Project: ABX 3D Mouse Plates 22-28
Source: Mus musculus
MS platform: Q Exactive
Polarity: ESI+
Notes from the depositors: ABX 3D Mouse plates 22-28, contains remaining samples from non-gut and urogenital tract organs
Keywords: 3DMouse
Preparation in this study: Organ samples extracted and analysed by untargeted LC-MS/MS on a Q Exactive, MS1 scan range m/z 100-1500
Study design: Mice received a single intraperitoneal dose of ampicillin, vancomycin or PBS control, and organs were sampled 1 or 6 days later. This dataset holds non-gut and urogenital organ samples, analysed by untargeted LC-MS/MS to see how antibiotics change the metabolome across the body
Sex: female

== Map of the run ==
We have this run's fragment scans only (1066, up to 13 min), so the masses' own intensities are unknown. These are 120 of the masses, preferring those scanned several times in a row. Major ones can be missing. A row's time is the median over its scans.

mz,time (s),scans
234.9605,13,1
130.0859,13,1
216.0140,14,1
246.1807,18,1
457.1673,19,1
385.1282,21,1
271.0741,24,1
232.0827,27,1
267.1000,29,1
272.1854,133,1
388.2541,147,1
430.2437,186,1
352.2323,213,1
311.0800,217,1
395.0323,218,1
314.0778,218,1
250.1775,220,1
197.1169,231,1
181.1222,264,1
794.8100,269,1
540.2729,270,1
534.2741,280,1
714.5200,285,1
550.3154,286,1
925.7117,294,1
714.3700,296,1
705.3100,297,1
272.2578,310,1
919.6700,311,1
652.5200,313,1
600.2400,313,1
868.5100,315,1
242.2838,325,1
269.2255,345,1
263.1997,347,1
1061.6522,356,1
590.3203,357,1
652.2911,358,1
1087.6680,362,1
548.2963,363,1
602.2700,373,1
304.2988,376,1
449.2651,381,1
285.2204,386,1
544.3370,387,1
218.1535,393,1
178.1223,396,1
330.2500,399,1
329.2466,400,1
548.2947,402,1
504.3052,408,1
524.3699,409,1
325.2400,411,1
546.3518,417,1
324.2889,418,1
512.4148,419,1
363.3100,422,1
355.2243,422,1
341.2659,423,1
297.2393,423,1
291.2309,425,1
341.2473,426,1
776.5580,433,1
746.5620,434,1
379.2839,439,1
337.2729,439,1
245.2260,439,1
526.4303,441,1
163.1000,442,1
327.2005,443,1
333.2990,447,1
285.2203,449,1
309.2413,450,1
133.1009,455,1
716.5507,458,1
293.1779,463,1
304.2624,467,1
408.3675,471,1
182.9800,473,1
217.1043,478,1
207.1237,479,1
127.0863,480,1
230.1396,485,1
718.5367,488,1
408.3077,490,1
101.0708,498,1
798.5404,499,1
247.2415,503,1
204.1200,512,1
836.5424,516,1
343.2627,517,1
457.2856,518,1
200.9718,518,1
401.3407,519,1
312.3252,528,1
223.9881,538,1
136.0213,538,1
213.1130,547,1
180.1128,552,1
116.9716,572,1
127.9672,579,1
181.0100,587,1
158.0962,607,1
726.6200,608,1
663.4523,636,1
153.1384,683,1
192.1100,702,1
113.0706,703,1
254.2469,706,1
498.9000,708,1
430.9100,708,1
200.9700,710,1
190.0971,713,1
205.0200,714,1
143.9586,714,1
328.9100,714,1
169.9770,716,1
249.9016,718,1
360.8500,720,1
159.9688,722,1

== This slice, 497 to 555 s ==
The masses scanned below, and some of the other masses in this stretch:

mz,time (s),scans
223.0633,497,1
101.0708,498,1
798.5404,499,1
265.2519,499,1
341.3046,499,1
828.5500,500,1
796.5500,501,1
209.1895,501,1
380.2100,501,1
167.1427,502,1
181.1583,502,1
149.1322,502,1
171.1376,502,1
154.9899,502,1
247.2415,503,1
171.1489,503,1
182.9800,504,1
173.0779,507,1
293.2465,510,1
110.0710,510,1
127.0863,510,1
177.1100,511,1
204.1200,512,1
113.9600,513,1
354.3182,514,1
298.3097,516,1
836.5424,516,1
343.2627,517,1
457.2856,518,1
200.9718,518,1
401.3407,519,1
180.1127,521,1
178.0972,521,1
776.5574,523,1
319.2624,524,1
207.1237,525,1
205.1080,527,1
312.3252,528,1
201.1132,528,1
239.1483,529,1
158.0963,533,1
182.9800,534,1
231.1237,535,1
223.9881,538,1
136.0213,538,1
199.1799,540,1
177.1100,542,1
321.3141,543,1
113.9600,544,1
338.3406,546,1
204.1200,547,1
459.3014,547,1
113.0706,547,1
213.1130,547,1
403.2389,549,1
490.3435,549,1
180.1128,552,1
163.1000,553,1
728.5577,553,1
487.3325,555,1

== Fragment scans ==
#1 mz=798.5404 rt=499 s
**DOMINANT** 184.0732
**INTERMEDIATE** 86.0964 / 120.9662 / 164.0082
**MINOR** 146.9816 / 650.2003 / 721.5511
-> Likely formula C42H82NO8P ([M+K]+, ion C42H82KNO8P+). Class: Glycerophospholipids. This scan alone may not settle the call.
Peaks:
- 86.0964 = C5H12N+

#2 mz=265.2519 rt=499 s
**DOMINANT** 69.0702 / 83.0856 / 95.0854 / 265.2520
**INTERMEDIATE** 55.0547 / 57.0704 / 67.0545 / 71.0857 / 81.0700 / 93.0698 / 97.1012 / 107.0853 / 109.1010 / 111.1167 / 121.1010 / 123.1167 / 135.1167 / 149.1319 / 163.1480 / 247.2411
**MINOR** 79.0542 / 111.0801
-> FA 18:1, C18H34O2, [M+H-H2O]+ (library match). Double-bond position and branching are not determined.
Peaks:
- 55.0547 = C4H7+
- 57.0704 = C4H9+
- 67.0545 = C5H7+
- 69.0702 = C5H9+
- 71.0857 = C5H11+
- 79.0542 = C6H7+
- 81.0700 = C6H9+
- 83.0856 = C6H11+
- 93.0698 = C7H9+
- 95.0854 = C7H11+
- 97.1012 = C7H13+
- 107.0853 = C8H11+
- 109.1010 = C8H13+
- 111.0801 = C7H11O+
- 111.1167 = C8H15+
- 121.1010 = C9H13+
- 123.1167 = C9H15+
- 135.1167 = C10H15+
- 149.1319 = C11H17+
- 163.1480 = C12H19+
- 247.2411 = C18H31+ (H2O lost)
- 265.2520 = C18H33O+ precursor

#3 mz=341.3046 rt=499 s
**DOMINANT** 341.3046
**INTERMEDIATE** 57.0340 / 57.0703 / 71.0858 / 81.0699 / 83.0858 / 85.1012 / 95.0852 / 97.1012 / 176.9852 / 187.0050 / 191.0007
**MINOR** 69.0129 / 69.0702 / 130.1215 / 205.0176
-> Likely the lipid MG 18:0 (C21H42O4, [M+H-H2O]+).
Peaks:
- 57.0340 = C3H5O+
- 57.0703 = C4H9+
- 69.0702 = C5H9+
- 71.0858 = C5H11+
- 81.0699 = C6H9+
- 83.0858 = C6H11+
- 85.1012 = C6H13+
- 95.0852 = C7H11+
- 97.1012 = C7H13+
- 341.3046 = C21H41O3+ precursor

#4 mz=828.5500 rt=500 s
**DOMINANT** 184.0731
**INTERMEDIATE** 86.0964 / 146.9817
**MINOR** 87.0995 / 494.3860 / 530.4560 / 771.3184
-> Likely the lipid PC 40:9 (C48H78NO8P, [M+H]+).
Peaks:
- 86.0964 = C5H12N+
- 184.0731 = C5H15NO4P+
- 530.4560 = C34H60NO3+

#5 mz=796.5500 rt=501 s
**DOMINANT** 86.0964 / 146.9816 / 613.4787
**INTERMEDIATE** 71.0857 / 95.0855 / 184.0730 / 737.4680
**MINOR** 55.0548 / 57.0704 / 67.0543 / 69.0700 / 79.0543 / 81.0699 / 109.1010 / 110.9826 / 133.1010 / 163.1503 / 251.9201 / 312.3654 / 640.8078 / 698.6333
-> Tentative composition C44H79NO9P+. This scan alone may not settle the call.
Peaks:
- 55.0548 = C4H7+
- 57.0704 = C4H9+
- 67.0543 = C5H7+
- 69.0700 = C5H9+
- 71.0857 = C5H11+
- 79.0543 = C6H7+
- 81.0699 = C6H9+
- 86.0964 = C5H12N+
- 95.0855 = C7H11+
- 109.1010 = C8H13+
- 133.1010 = C10H13+
- 184.0730 = C5H15NO4P+
- 613.4787 = C32H70O8P+

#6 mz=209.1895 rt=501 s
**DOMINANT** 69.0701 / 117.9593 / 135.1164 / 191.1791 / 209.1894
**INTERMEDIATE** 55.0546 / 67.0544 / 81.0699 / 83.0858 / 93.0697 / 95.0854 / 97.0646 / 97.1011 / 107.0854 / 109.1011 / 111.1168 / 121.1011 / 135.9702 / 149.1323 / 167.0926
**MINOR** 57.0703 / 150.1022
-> Likely formula C14H26O2 ([M+H-H2O]+, ion C14H25O+).
Peaks:
- 55.0546 = C4H7+
- 57.0703 = C4H9+
- 67.0544 = C5H7+
- 69.0701 = C5H9+
- 81.0699 = C6H9+
- 83.0858 = C6H11+
- 93.0697 = C7H9+
- 95.0854 = C7H11+
- 97.0646 = C6H9O+
- 97.1011 = C7H13+
- 107.0854 = C8H11+
- 109.1011 = C8H13+
- 111.1168 = C8H15+ (C6H10O lost)
- 121.1011 = C9H13+ (C5H12O lost)
- 135.1164 = C10H15+ (C4H10O lost)
- 149.1323 = C11H17+ (C3H8O lost)
- 191.1791 = C14H23+ (H2O lost)
- 209.1894 = C14H25O+ precursor

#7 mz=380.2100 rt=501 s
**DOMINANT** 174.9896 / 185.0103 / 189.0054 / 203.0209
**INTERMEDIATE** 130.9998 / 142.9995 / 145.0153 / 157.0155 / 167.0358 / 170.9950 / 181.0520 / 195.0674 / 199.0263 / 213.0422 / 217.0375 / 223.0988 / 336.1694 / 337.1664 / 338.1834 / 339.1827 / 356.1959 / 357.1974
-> Likely metal adduct ion.

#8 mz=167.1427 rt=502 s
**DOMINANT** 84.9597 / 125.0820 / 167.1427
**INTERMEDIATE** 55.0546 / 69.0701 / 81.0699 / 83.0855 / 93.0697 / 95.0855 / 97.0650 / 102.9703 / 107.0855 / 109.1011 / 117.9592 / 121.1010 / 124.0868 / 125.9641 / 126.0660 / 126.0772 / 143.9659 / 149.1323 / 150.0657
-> Composition C11H19O+; not identified further.

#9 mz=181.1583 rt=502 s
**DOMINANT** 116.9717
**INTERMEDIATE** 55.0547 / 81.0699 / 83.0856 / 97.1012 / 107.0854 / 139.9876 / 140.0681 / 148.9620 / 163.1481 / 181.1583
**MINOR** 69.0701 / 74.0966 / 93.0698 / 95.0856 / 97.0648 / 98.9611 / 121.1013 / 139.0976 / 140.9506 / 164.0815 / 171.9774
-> Composition C12H21O+; not identified further. This scan alone may not settle the call. Some main peaks are unassigned, so the spectrum may be mixed.

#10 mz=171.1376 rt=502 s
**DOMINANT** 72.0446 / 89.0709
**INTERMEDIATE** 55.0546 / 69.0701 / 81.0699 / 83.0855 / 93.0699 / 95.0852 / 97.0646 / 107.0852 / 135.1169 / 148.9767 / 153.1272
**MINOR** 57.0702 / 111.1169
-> Likely formula C10H18O2 ([M+H]+, ion C10H19O2+).
Possible structures for C10H18O2 [M+H]+ (probability):
- 3-hexenyl butyrate, CCC=CCCOC(=O)CCC (24%)
- delta-Decalactone, CCCCCC1CCCC(=O)O1 (10%)
- Citronellic acid, CC(C)=CCCC(C)CC(=O)O (6%)
- 3Z-Hexenyl isobutyrate, CCC=CCCOC(=O)C(C)C (4%)
- not listed (56%)
Peaks:
- 55.0546 = C4H7+
- 57.0702 = C4H9+
- 69.0701 = C5H9+
- 81.0699 = C6H9+ (C4H10O2 lost)
- 83.0855 = C6H11+ (C4H8O2 lost)
- 93.0699 = C7H9+
- 95.0852 = C7H11+ (C3H8O2 lost)
- 97.0646 = C6H9O+ (C4H10O lost)
- 107.0852 = C8H11+
- 111.1169 = C8H15+ (C2H4O2 lost)
- 135.1169 = C10H15+ (2 H2O lost)
- 153.1272 = C10H17O+ (H2O lost)

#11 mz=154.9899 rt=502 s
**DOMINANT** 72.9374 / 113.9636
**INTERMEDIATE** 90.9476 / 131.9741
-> Likely inorganic or metal-containing ion.

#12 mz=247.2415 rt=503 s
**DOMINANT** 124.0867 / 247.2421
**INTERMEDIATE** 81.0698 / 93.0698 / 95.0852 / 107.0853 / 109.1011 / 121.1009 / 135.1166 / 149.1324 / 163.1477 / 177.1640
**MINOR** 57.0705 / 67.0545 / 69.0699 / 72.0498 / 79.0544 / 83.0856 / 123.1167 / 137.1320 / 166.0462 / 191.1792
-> Elutes with scan 2, and together they fit one molecule, C18H34O2, as [M+H-H2O]+ there and [M+H-2H2O]+ here. So this ion is probably C18H31+.
Possible structures (probability):
- octadeca-7,9,12-trien-6-ol, CCCCCC=CCC=CC=CC(O)CCCCC as [M+H-H2O]+ (16%)
- octadeca-9,12,15-trien-8-ol, CCC=CCC=CCC=CC(O)CCCCCCC as [M+H-H2O]+ (8%)
- octadeca-3,6,9,12-tetraene, CCC=CCC=CCC=CCC=CCCCCC as [M+H]+ (6%)
- not listed (70%)
Peaks:
- 57.0705 = C4H9+
- 67.0545 = C5H7+
- 69.0699 = C5H9+
- 79.0544 = C6H7+
- 81.0698 = C6H9+
- 83.0856 = C6H11+
- 93.0698 = C7H9+
- 95.0852 = C7H11+
- 107.0853 = C8H11+
- 109.1011 = C8H13+
- 121.1009 = C9H13+
- 123.1167 = C9H15+
- 135.1166 = C10H15+
- 137.1320 = C10H17+
- 149.1324 = C11H17+ (C7H14 lost)
- 163.1477 = C12H19+ (C6H12 lost)
- 177.1640 = C13H21+ (C5H10 lost)
- 191.1792 = C14H23+ (C4H8 lost)
- 247.2421 = C18H31+ precursor

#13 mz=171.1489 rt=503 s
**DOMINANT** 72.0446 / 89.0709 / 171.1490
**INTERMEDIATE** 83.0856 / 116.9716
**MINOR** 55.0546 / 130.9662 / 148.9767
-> [M+H]+ of C9H18N2O; best candidate, uncertain: 3-Cyclohexyl-1,1-dimethylurea, CN(C)C(=O)NC1CCCCC1.
Possible structures for C9H18N2O [M+H]+ (probability):
- 3-Cyclohexyl-1,1-dimethylurea, CN(C)C(=O)NC1CCCCC1 (58%)
- not listed (42%)
Peaks:
- 55.0546 = C4H7+
- 72.0446 = C3H6NO+ (C6H13N lost)
- 83.0856 = C6H11+ (C3H8N2O lost)
- 89.0709 = C3H9N2O+ (C6H10 lost)
- 171.1490 = C9H19N2O+ precursor

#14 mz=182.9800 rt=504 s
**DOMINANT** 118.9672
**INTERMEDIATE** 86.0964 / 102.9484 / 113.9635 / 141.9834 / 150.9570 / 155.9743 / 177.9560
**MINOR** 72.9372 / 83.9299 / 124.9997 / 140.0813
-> Likely inorganic or metal-containing ion.

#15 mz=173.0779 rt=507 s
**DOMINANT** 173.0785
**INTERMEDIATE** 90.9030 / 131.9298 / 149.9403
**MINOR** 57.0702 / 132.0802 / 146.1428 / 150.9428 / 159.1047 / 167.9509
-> Likely inorganic or metal-containing ion.

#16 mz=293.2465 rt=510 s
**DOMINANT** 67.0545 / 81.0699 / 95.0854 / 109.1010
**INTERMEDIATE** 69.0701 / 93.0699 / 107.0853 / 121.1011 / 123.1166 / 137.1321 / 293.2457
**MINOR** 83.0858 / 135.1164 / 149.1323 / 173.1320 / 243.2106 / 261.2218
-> Likely the lipid FA 18:3 methyl ester (C19H32O2, [M+H]+).
Peaks:
- 67.0545 = C5H7+
- 69.0701 = C5H9+
- 81.0699 = C6H9+
- 83.0858 = C6H11+
- 93.0699 = C7H9+
- 95.0854 = C7H11+
- 107.0853 = C8H11+
- 109.1010 = C8H13+
- 121.1011 = C9H13+
- 123.1166 = C9H15+
- 135.1164 = C10H15+
- 137.1321 = C10H17+
- 149.1323 = C11H17+
- 243.2106 = C18H27+
- 261.2218 = C18H29O+ (CH4O lost)
- 293.2457 = C19H33O2+ precursor

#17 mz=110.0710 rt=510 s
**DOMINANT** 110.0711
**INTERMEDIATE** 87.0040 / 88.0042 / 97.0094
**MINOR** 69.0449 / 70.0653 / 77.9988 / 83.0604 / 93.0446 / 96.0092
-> Tentative composition C5H8N3+. This spectrum alone may not be enough to confirm it.

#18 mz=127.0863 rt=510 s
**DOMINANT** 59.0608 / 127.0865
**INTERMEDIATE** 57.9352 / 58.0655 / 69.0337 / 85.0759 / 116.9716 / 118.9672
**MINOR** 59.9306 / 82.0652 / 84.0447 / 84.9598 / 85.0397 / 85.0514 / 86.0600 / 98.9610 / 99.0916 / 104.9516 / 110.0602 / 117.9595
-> Likely formula C6H10N2O ([M+H]+, ion C6H11N2O+).
Possible structures for C6H10N2O [M+H]+ (probability):
- 2,4-dimethyl-4,5-dihydro-1H-pyrimidin-6-one, CC1=NC(C)CC(=O)N1 (41%)
- not listed (59%)
Peaks:
- 58.0655 = C3H8N+ (C3H3NO lost)
- 59.0608 = C2H7N2+ (C4H4O lost)
- 69.0337 = C4H5O+ (C2H6N2 lost)
- 82.0652 = C5H8N+ (CH3NO lost)
- 84.0447 = C4H6NO+ (C2H5N lost)
- 85.0397 = C3H5N2O+ (C3H6 lost)
- 85.0759 = C4H9N2+ (C2H2O lost)
- 86.0600 = C4H8NO+ (C2H3N lost)
- 99.0916 = C5H11N2+ (CO lost)
- 110.0602 = C6H8NO+ (NH3 lost)
- 127.0865 = C6H11N2O+ precursor

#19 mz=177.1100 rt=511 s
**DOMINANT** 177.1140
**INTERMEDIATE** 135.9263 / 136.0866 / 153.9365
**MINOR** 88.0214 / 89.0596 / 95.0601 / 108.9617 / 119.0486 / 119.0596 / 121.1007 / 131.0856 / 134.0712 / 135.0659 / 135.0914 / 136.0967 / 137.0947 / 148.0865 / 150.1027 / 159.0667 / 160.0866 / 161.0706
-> Small ions: 136.0967 C5H14NO3+, 95.0601 C5H7N2+.

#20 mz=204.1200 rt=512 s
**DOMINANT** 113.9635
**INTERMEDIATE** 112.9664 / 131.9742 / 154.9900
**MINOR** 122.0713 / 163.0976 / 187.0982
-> No confident match or formula.

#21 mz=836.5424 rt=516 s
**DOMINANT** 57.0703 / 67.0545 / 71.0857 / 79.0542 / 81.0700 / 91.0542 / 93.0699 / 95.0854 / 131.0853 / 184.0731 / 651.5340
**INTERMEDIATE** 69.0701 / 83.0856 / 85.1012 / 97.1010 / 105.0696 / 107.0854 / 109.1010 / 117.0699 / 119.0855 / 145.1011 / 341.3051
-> [M+H]+ of PS 40:6, C46H78NO10P (rule-based lipid annotation). Sum composition; the individual chains are not resolved.
Peaks:
- 57.0703 = C4H9+
- 67.0545 = C5H7+
- 69.0701 = C5H9+
- 71.0857 = C5H11+
- 79.0542 = C6H7+
- 81.0700 = C6H9+
- 83.0856 = C6H11+
- 85.1012 = C6H13+
- 91.0542 = C7H7+
- 93.0699 = C7H9+
- 95.0854 = C7H11+
- 97.1010 = C7H13+
- 105.0696 = C8H9+
- 107.0854 = C8H11+
- 109.1010 = C8H13+
- 117.0699 = C9H9+
- 119.0855 = C9H11+
- 131.0853 = C10H11+
- 145.1011 = C11H13+
- 341.3051 = C21H41O3+

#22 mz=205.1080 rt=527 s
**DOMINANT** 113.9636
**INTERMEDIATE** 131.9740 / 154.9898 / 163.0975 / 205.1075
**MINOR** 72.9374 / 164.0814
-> Precursor loses C2H2O to 163.0975. Small ions: 163.0975 C8H11N4+.

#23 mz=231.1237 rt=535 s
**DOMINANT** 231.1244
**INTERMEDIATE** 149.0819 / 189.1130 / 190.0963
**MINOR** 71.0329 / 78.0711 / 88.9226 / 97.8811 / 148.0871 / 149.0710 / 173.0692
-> Composition C12H15N4O+; not identified further. This scan alone may not settle the call.
Peaks:
- 148.0871 = C8H10N3+ (C4H5NO lost)
- 149.0710 = C8H9N2O+ (C4H6N2 lost)
- 149.0819 = C7H9N4+ (C5H6O lost)
- 189.1130 = C10H13N4+ (C2H2O lost)
- 190.0963 = C10H12N3O+ (C2H3N lost)
- 231.1244 = C12H15N4O+ precursor

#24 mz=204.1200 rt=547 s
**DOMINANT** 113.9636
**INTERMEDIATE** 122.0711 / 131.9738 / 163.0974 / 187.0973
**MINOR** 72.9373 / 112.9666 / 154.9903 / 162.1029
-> Small ions: 122.0711 C6H8N3+.

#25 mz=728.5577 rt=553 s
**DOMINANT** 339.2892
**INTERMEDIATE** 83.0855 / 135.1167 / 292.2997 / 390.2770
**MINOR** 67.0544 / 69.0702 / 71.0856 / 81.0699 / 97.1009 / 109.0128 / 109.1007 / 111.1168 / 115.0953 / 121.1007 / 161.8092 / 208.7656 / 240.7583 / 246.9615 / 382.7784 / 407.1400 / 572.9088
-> Tentatively the lipid PE O-36:3 (C41H78NO7P, [M+H]+).
Peaks:
- 67.0544 = C5H7+
- 69.0702 = C5H9+
- 71.0856 = C5H11+
- 81.0699 = C6H9+
- 83.0855 = C6H11+
- 97.1009 = C7H13+
- 109.1007 = C8H13+
- 111.1168 = C8H15+
- 121.1007 = C9H13+
- 135.1167 = C10H15+
- 292.2997 = C20H38N+
- 339.2892 = C21H39O3+
- 390.2770 = C20H41NO4P+

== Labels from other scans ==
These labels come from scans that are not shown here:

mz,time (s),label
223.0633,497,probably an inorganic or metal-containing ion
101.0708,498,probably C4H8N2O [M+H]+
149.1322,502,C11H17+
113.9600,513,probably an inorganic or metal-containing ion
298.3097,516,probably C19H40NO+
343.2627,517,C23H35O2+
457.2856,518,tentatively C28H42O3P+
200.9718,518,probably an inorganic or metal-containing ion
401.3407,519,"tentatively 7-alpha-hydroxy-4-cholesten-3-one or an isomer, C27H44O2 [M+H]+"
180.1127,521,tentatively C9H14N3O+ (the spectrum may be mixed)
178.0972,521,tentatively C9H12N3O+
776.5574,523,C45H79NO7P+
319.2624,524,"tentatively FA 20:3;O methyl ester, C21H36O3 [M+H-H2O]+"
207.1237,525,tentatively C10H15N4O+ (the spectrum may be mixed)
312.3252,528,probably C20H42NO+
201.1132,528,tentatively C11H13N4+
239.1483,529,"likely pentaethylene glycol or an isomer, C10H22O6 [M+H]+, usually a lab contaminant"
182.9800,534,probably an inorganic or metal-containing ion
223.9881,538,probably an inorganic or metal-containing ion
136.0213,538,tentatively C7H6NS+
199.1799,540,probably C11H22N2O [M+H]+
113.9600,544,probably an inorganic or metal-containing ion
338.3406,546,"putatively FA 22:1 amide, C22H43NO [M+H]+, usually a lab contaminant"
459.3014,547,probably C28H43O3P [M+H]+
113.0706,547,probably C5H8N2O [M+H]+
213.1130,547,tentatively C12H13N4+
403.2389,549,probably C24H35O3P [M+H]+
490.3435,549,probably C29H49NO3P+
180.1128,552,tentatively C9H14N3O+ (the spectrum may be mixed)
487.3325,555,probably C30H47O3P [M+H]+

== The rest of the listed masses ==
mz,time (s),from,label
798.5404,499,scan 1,probably C42H82NO8P [M+K]+
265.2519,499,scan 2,"putatively FA 18:1, C18H34O2 [M+H-H2O]+"
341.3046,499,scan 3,"likely MG 18:0, C21H42O4 [M+H-H2O]+"
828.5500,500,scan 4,"likely PC 40:9, C48H78NO8P [M+H]+"
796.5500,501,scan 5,tentatively C44H79NO9P+
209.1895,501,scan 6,probably C14H26O2 [M+H-H2O]+
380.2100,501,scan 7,probably a metal adduct ion
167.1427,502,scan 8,probably C11H19O+
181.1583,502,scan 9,probably C12H21O+ (the spectrum may be mixed)
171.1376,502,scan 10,probably C10H18O2 [M+H]+
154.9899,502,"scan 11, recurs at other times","probably an inorganic or metal-containing ion (perhaps background, or a peak's tail)"
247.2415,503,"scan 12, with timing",probably [M+H-2H2O]+ of the molecule that gives 265.2519 (putatively FA 18:1)
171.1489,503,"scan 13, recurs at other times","tentatively 3-Cyclohexyl-1,1-dimethylurea, C9H18N2O [M+H]+ (perhaps background, or a peak's tail)"
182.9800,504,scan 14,probably an inorganic or metal-containing ion
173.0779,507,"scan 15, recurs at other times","probably an inorganic or metal-containing ion (perhaps background, or a peak's tail)"
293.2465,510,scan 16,"likely FA 18:3 methyl ester, C19H32O2 [M+H]+"
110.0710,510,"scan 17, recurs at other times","tentatively C5H8N3+ (perhaps background, or a peak's tail)"
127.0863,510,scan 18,probably C6H10N2O [M+H]+
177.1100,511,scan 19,not assigned
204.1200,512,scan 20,not assigned
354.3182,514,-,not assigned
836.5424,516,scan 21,"PS 40:6, C46H78NO10P [M+H]+"
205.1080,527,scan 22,not assigned
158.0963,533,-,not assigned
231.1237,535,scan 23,probably C12H15N4O+
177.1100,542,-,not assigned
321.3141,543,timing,"probably [M+H-NH3]+ of the molecule that gives 338.3406 (putatively FA 22:1 amide), usually a lab contaminant"
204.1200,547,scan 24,not assigned
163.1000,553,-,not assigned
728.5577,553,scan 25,"tentatively PE O-36:3, C41H78NO7P [M+H]+"

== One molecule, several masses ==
- At 499 s, 2 masses probably come from one molecule, putatively FA 18:1 (C18H34O2): 265.2519 [M+H-H2O]+ and 247.2415 [M+H-2H2O]+.
- At 546 s, 2 masses probably come from one molecule, putatively FA 22:1 amide (C22H43NO), usually a lab contaminant: 338.3406 [M+H]+ and 321.3141 [M+H-NH3]+.